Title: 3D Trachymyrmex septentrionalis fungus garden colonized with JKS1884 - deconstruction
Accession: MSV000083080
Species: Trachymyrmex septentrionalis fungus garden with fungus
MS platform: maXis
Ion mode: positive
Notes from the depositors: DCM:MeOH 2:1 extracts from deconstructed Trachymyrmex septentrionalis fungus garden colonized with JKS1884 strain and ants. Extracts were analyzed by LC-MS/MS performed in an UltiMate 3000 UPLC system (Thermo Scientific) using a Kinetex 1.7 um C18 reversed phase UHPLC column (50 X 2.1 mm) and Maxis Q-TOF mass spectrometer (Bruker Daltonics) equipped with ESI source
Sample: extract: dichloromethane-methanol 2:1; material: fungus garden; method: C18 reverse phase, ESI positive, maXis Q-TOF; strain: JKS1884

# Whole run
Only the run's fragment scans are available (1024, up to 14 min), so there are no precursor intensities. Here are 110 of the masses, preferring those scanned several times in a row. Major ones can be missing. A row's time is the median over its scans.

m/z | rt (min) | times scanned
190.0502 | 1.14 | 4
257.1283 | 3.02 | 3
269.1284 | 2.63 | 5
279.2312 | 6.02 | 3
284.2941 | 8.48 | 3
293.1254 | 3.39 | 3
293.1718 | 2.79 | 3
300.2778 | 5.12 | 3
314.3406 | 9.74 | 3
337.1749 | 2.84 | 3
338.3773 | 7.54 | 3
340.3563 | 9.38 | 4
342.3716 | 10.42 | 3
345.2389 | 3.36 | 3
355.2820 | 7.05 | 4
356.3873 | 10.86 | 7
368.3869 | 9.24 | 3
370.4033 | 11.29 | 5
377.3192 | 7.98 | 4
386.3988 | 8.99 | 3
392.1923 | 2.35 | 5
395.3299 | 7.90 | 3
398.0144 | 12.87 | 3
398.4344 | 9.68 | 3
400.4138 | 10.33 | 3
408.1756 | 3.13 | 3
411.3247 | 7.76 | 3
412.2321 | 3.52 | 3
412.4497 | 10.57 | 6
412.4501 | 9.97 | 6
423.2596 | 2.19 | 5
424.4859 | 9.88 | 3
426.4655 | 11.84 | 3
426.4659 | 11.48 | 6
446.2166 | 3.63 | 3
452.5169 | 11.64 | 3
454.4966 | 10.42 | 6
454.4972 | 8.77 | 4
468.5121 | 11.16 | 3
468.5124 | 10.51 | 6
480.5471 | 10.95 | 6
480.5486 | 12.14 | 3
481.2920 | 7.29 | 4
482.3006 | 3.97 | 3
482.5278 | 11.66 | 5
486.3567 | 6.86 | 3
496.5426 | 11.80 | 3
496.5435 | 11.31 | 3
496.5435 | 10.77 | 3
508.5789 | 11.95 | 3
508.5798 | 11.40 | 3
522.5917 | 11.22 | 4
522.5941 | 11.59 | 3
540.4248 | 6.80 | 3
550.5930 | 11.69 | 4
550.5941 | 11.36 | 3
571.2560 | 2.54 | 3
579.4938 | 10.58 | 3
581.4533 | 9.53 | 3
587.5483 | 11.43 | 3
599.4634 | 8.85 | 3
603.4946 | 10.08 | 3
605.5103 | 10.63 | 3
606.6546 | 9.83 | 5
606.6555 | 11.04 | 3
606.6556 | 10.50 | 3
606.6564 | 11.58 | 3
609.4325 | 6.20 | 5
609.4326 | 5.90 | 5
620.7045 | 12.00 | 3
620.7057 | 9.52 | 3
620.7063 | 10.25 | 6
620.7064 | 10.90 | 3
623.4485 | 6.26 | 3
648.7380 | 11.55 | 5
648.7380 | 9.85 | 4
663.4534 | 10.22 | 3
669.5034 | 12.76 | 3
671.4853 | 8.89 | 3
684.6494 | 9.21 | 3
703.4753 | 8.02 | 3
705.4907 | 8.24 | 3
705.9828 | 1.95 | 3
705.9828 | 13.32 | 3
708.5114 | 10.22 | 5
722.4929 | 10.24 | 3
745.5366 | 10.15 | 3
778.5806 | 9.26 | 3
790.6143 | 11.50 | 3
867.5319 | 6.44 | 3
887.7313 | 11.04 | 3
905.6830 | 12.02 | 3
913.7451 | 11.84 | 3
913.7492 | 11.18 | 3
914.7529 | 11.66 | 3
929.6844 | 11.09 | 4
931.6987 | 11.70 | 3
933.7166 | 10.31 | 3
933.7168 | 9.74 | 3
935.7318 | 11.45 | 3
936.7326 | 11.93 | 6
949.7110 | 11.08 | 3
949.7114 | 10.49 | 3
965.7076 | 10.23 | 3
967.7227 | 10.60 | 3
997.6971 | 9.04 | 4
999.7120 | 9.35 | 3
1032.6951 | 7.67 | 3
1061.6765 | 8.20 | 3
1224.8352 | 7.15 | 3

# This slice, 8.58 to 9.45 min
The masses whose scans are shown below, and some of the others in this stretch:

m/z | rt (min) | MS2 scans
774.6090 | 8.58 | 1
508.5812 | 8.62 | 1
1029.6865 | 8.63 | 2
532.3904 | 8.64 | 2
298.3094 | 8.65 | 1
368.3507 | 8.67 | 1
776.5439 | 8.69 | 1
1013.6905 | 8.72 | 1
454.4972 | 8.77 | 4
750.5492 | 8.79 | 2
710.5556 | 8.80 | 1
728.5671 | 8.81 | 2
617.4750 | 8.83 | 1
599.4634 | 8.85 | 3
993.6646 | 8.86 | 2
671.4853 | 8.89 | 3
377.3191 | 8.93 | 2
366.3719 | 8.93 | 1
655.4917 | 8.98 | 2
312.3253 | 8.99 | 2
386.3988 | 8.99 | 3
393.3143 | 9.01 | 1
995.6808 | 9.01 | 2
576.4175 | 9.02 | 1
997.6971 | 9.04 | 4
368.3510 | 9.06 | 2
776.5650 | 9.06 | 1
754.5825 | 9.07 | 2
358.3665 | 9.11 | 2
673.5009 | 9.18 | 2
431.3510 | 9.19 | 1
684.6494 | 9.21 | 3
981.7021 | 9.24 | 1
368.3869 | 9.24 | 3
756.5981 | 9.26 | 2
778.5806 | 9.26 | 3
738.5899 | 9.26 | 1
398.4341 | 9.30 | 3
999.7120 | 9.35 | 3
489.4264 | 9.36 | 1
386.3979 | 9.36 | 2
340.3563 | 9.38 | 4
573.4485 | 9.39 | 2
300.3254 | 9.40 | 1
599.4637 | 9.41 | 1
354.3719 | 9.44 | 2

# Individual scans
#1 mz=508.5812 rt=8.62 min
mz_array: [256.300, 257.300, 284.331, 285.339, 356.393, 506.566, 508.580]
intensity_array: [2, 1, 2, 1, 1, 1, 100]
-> The ion is C35H74N+. Confidence 0.97. Likely class: Organonitrogen compounds.
Peak formulas, by exact mass:
  256.300 = C17H38N+
  284.331 = C19H42N+
  508.580 = C35H74N+ precursor
Candidates, with the chance of each:
  dimethyl-octadecyl-pentadecylazanium, CCCCCCCCCCCCCCCCCC[N+](C)(C)CCCCCCCCCCCCCCC as [M]+ 0.26
  N-hexadecyl-N-methyloctadecan-1-amine, CCCCCCCCCCCCCCCCCCN(C)CCCCCCCCCCCCCCCC as [M+H]+ 0.15
  not listed 0.59

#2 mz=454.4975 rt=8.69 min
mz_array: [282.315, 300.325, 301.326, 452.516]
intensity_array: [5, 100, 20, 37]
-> Tentative composition C30H64NO+. Confidence 0.81.
Peak formulas, by exact mass:
  282.315 = C19H40N+ loss of C11H24O
  300.325 = C19H42NO+ loss of C11H22

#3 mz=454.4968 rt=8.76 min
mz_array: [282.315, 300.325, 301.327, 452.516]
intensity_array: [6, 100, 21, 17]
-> Tentative composition C30H64NO+. Confidence 0.81.
Peak formulas, by exact mass:
  282.315 = C19H40N+ loss of C11H24O
  300.325 = C19H42NO+ loss of C11H22

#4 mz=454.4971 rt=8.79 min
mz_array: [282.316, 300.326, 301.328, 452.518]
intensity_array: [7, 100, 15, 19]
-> Tentative composition C30H64NO+. Confidence 0.81.
Peak formulas, by exact mass:
  282.316 = C19H40N+ loss of C11H24O
  300.326 = C19H42NO+ loss of C11H22

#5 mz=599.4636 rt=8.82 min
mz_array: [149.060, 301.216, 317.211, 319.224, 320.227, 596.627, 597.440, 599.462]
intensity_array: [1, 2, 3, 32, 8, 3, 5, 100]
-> Likely formula C36H64O5 ([M+Na]+, ion C36H64NaO5+). Confidence 0.71.
Peak formulas, by exact mass:
  149.060 = C9H9O2+
  319.224 = C18H32NaO3+
  599.462 = C36H64NaO5+ precursor

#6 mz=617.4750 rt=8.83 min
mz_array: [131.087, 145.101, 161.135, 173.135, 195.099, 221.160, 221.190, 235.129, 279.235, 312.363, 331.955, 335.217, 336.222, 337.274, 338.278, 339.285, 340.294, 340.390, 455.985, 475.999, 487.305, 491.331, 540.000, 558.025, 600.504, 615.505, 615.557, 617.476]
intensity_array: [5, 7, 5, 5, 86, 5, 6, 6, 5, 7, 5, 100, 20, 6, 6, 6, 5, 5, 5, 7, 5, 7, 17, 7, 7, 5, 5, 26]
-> Likely formula C36H66O6 ([M+Na]+, ion C36H66NaO6+).

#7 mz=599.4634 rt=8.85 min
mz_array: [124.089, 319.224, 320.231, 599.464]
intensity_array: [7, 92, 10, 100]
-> Likely formula C36H64O5 ([M+Na]+, ion C36H64NaO5+). Confidence 0.73.
Peak formulas, by exact mass:
  319.224 = C18H32NaO3+
  599.464 = C36H64NaO5+ precursor

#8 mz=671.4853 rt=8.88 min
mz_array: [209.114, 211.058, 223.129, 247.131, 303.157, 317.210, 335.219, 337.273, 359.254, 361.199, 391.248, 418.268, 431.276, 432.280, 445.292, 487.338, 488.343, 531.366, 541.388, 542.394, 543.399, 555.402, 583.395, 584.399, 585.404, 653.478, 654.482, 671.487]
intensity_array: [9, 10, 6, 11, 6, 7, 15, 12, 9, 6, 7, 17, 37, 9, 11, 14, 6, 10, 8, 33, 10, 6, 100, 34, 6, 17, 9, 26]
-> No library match. No formula scored well. Losses from the precursor: H2O to 653.478.

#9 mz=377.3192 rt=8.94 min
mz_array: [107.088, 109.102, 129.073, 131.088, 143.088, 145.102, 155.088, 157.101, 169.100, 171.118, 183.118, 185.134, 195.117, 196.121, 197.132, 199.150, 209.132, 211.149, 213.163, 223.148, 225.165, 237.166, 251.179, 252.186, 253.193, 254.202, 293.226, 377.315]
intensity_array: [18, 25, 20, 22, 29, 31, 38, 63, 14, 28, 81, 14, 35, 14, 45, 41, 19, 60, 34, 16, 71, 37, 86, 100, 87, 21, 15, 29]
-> Tentative composition C28H41+. Confidence 0.73.
Peak formulas, by exact mass:
  109.102 = C8H13+
  145.102 = C11H13+
  157.101 = C12H13+
  171.118 = C13H15+
  183.118 = C14H15+ loss of C14H26
  185.134 = C14H17+ loss of C14H24
  195.117 = C15H15+ loss of C13H26
  197.132 = C15H17+ loss of C13H24
  199.150 = C15H19+ loss of C13H22
  209.132 = C16H17+ loss of C12H24
  211.149 = C16H19+ loss of C12H22
  223.148 = C17H19+ loss of C11H22
  225.165 = C17H21+ loss of C11H20
  251.179 = C19H23+ loss of C9H18
  254.202 = C19H26+•
  293.226 = C22H29+ loss of C6H12
Candidates, with the chance of each:
  CC(C)C(C)C=CC(C)C1CC=C2C3=C(CCC21C)C1(C)CCC(O)CC1=CC3 as [M+H-H2O]+ 0.08
  CC(C)C(C)C=CC(C)C1CCC2C3=CC=C4C=CCCC4(C)C3=CCC21C as [M+H]+ 0.07
  not listed 0.85

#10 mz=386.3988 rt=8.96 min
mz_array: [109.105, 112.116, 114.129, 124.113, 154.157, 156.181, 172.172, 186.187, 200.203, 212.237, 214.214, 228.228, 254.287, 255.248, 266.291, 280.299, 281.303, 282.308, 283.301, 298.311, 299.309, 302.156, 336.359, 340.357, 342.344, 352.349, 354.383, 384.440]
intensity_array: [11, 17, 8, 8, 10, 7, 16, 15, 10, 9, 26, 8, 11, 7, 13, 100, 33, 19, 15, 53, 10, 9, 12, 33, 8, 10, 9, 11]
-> Tentative composition C24H52NO2+. Much of the strong signal is not assigned to this ion.

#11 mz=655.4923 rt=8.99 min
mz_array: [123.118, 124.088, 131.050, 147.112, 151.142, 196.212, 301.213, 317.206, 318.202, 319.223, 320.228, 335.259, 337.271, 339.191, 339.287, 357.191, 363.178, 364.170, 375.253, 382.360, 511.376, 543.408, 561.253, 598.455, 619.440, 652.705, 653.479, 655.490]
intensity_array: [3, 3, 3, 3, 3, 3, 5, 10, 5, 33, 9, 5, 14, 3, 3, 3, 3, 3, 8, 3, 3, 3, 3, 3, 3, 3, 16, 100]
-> Tentative composition C39H68NaO6+. A better scan would help confirm this.

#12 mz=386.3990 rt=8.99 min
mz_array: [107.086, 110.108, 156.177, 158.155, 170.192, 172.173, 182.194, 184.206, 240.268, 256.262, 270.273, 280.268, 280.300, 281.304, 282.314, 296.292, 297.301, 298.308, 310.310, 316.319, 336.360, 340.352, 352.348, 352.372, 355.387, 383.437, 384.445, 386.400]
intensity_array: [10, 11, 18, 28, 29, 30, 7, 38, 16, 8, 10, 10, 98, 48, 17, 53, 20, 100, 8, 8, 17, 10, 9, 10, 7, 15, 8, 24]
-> Tentative composition C24H52NO2+.

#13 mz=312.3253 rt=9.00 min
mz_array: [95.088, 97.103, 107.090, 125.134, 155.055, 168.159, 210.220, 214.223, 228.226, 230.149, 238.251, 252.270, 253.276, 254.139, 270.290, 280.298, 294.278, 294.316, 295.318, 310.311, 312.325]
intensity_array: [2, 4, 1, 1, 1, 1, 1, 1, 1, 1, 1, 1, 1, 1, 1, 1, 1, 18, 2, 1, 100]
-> The ion is C20H42NO+. A better scan would help confirm this. Confidence 0.93.
Peak formulas, by exact mass:
  125.134 = C9H17+ loss of C11H25NO
  252.270 = C17H34N+ loss of C3H8O
  294.316 = C20H40N+ loss of H2O
  312.325 = C20H42NO+ precursor

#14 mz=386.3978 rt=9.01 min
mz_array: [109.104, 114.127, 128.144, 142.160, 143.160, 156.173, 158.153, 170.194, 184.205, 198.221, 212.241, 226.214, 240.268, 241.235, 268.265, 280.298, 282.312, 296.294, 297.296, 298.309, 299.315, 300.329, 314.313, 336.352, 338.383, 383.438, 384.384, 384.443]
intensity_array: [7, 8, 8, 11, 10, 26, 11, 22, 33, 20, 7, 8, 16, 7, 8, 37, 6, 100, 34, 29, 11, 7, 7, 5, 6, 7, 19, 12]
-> Tentative composition C24H52NO2+. A better scan would help confirm this. Much of the strong signal is not assigned to this ion.

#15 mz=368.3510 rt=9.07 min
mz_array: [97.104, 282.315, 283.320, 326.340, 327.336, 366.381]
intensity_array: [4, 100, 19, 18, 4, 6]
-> Tentative composition C23H46NO2+. A better scan would help confirm this. Confidence 0.82.
Peak formulas, by exact mass:
  282.315 = C19H40N+ loss of C4H6O2

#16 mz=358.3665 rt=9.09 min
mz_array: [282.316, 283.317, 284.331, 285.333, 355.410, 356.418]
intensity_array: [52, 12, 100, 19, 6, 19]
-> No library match. Ranked ion formulas (unconfirmed): C22H48NO2+, score 0.25.

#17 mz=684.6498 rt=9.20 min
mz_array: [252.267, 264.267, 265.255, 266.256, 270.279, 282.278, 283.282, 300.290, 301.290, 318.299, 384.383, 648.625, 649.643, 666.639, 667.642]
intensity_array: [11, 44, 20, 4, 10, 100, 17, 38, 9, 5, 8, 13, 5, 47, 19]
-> Tentative composition C42H86NO5+. A better scan would help confirm this.

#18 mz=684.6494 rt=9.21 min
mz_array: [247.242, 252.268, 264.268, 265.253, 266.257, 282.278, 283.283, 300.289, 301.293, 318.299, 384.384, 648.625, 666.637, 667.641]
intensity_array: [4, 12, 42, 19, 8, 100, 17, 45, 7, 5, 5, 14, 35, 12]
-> A weak lead: Cer 42:0;O4, C42H85NO5, [M+H]+. Confidence 0.53.
Peak formulas, by exact mass:
  247.242 = C18H31+
  252.268 = C17H34N+
  265.253 = C18H33O+
  282.278 = C18H36NO+
  300.289 = C18H38NO2+
  384.384 = C24H50NO2+
  666.637 = C42H84NO4+ loss of H2O

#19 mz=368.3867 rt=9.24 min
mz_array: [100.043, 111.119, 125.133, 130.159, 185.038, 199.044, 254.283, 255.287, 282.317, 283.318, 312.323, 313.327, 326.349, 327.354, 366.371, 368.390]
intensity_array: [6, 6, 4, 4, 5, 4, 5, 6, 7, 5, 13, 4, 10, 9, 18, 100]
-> Tentative composition C24H50NO+. A better scan would help confirm this.

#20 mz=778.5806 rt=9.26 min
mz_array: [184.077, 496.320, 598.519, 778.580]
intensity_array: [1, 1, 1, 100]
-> The ion is C43H81NNaO9+. This ion alone may not settle the call.

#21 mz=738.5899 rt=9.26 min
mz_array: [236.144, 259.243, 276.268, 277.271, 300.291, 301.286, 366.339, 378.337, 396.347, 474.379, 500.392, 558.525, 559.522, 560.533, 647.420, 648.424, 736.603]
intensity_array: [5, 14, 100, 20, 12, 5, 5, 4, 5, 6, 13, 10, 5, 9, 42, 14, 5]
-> The ion is C43H80NO8+. Confidence 0.98. Likely class: Sphingolipids.
Peak formulas, by exact mass:
  236.144 = C17H18N+
  259.243 = C19H31+
  276.268 = C19H34N+
  300.291 = C18H38NO2+
  366.339 = C23H44NO2+
  378.337 = C24H44NO2+
  396.347 = C24H46NO3+
  474.379 = C26H52NO6+
  558.525 = C37H68NO2+ loss of C6H12O6
  559.522 = C41H67+

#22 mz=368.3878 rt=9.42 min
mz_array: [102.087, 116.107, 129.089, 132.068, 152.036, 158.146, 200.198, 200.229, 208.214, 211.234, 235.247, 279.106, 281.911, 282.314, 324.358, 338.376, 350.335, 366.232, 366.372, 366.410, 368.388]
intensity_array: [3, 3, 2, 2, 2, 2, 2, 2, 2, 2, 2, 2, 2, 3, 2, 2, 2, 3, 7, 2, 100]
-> Tentative composition C24H50NO+.

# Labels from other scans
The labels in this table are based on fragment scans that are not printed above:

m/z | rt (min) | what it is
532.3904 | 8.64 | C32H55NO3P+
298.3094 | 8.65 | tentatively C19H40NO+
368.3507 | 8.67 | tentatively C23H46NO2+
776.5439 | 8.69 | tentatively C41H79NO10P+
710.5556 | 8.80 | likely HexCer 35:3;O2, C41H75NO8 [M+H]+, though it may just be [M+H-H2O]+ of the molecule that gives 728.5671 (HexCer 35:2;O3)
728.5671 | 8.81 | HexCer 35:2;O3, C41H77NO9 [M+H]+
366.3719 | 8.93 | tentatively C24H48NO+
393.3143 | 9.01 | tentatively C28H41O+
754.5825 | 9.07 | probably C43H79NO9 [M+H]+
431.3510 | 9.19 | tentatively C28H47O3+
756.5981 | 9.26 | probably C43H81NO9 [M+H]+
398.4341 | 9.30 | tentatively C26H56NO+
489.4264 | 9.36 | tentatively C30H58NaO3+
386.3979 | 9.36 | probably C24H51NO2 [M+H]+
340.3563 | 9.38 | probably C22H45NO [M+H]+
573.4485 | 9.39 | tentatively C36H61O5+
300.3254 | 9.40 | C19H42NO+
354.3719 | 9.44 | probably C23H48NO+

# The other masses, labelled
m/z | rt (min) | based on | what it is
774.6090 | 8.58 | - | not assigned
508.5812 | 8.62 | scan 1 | C35H74N+
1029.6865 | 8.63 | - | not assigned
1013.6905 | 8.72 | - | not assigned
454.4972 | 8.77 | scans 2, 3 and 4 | tentatively C30H64NO+
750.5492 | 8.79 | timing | probably [M+Na]+ of the molecule that gives 728.5671 (HexCer 35:2;O3)
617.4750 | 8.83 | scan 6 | probably C36H66O6 [M+Na]+
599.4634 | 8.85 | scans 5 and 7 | probably C36H64O5 [M+Na]+
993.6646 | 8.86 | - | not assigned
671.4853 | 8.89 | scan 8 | not assigned
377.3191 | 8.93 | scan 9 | tentatively C28H41+
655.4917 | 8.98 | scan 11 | tentatively C39H68NaO6+
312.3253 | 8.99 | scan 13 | probably C20H42NO+
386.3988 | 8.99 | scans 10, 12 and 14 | tentatively C24H52NO2+ (the spectrum may be mixed)
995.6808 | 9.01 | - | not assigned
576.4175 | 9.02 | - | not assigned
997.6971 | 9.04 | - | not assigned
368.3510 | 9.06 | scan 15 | tentatively C23H46NO2+
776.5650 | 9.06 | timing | probably [M+Na]+ of the molecule that gives 754.5825 (C43H79NO9)
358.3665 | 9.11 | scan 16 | not assigned
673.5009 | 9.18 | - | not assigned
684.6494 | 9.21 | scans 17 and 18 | tentatively Cer 42:0;O4, C42H85NO5 [M+H]+
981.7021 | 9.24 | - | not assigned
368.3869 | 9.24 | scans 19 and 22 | tentatively C24H50NO+
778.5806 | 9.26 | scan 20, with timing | probably [M+Na]+ of the molecule that gives 756.5981 (C43H81NO9)
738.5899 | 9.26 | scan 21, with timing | probably [M+H-H2O]+ of the molecule that gives 756.5981 (C43H81NO9)
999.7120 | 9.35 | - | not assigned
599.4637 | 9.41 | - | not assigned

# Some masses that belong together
- At 8.81 min, 2 masses probably come from one molecule, HexCer 35:2;O3 (C41H77NO9): 728.5671 [M+H]+ and 750.5492 [M+Na]+.
- At 9.07 min, 2 masses probably come from one molecule, C43H79NO9: 754.5825 [M+H]+ and 776.5650 [M+Na]+.
- At 9.26 min, 3 masses probably come from one molecule, C43H81NO9: 756.5981 [M+H]+, 778.5806 [M+Na]+ and 738.5899 [M+H-H2O]+.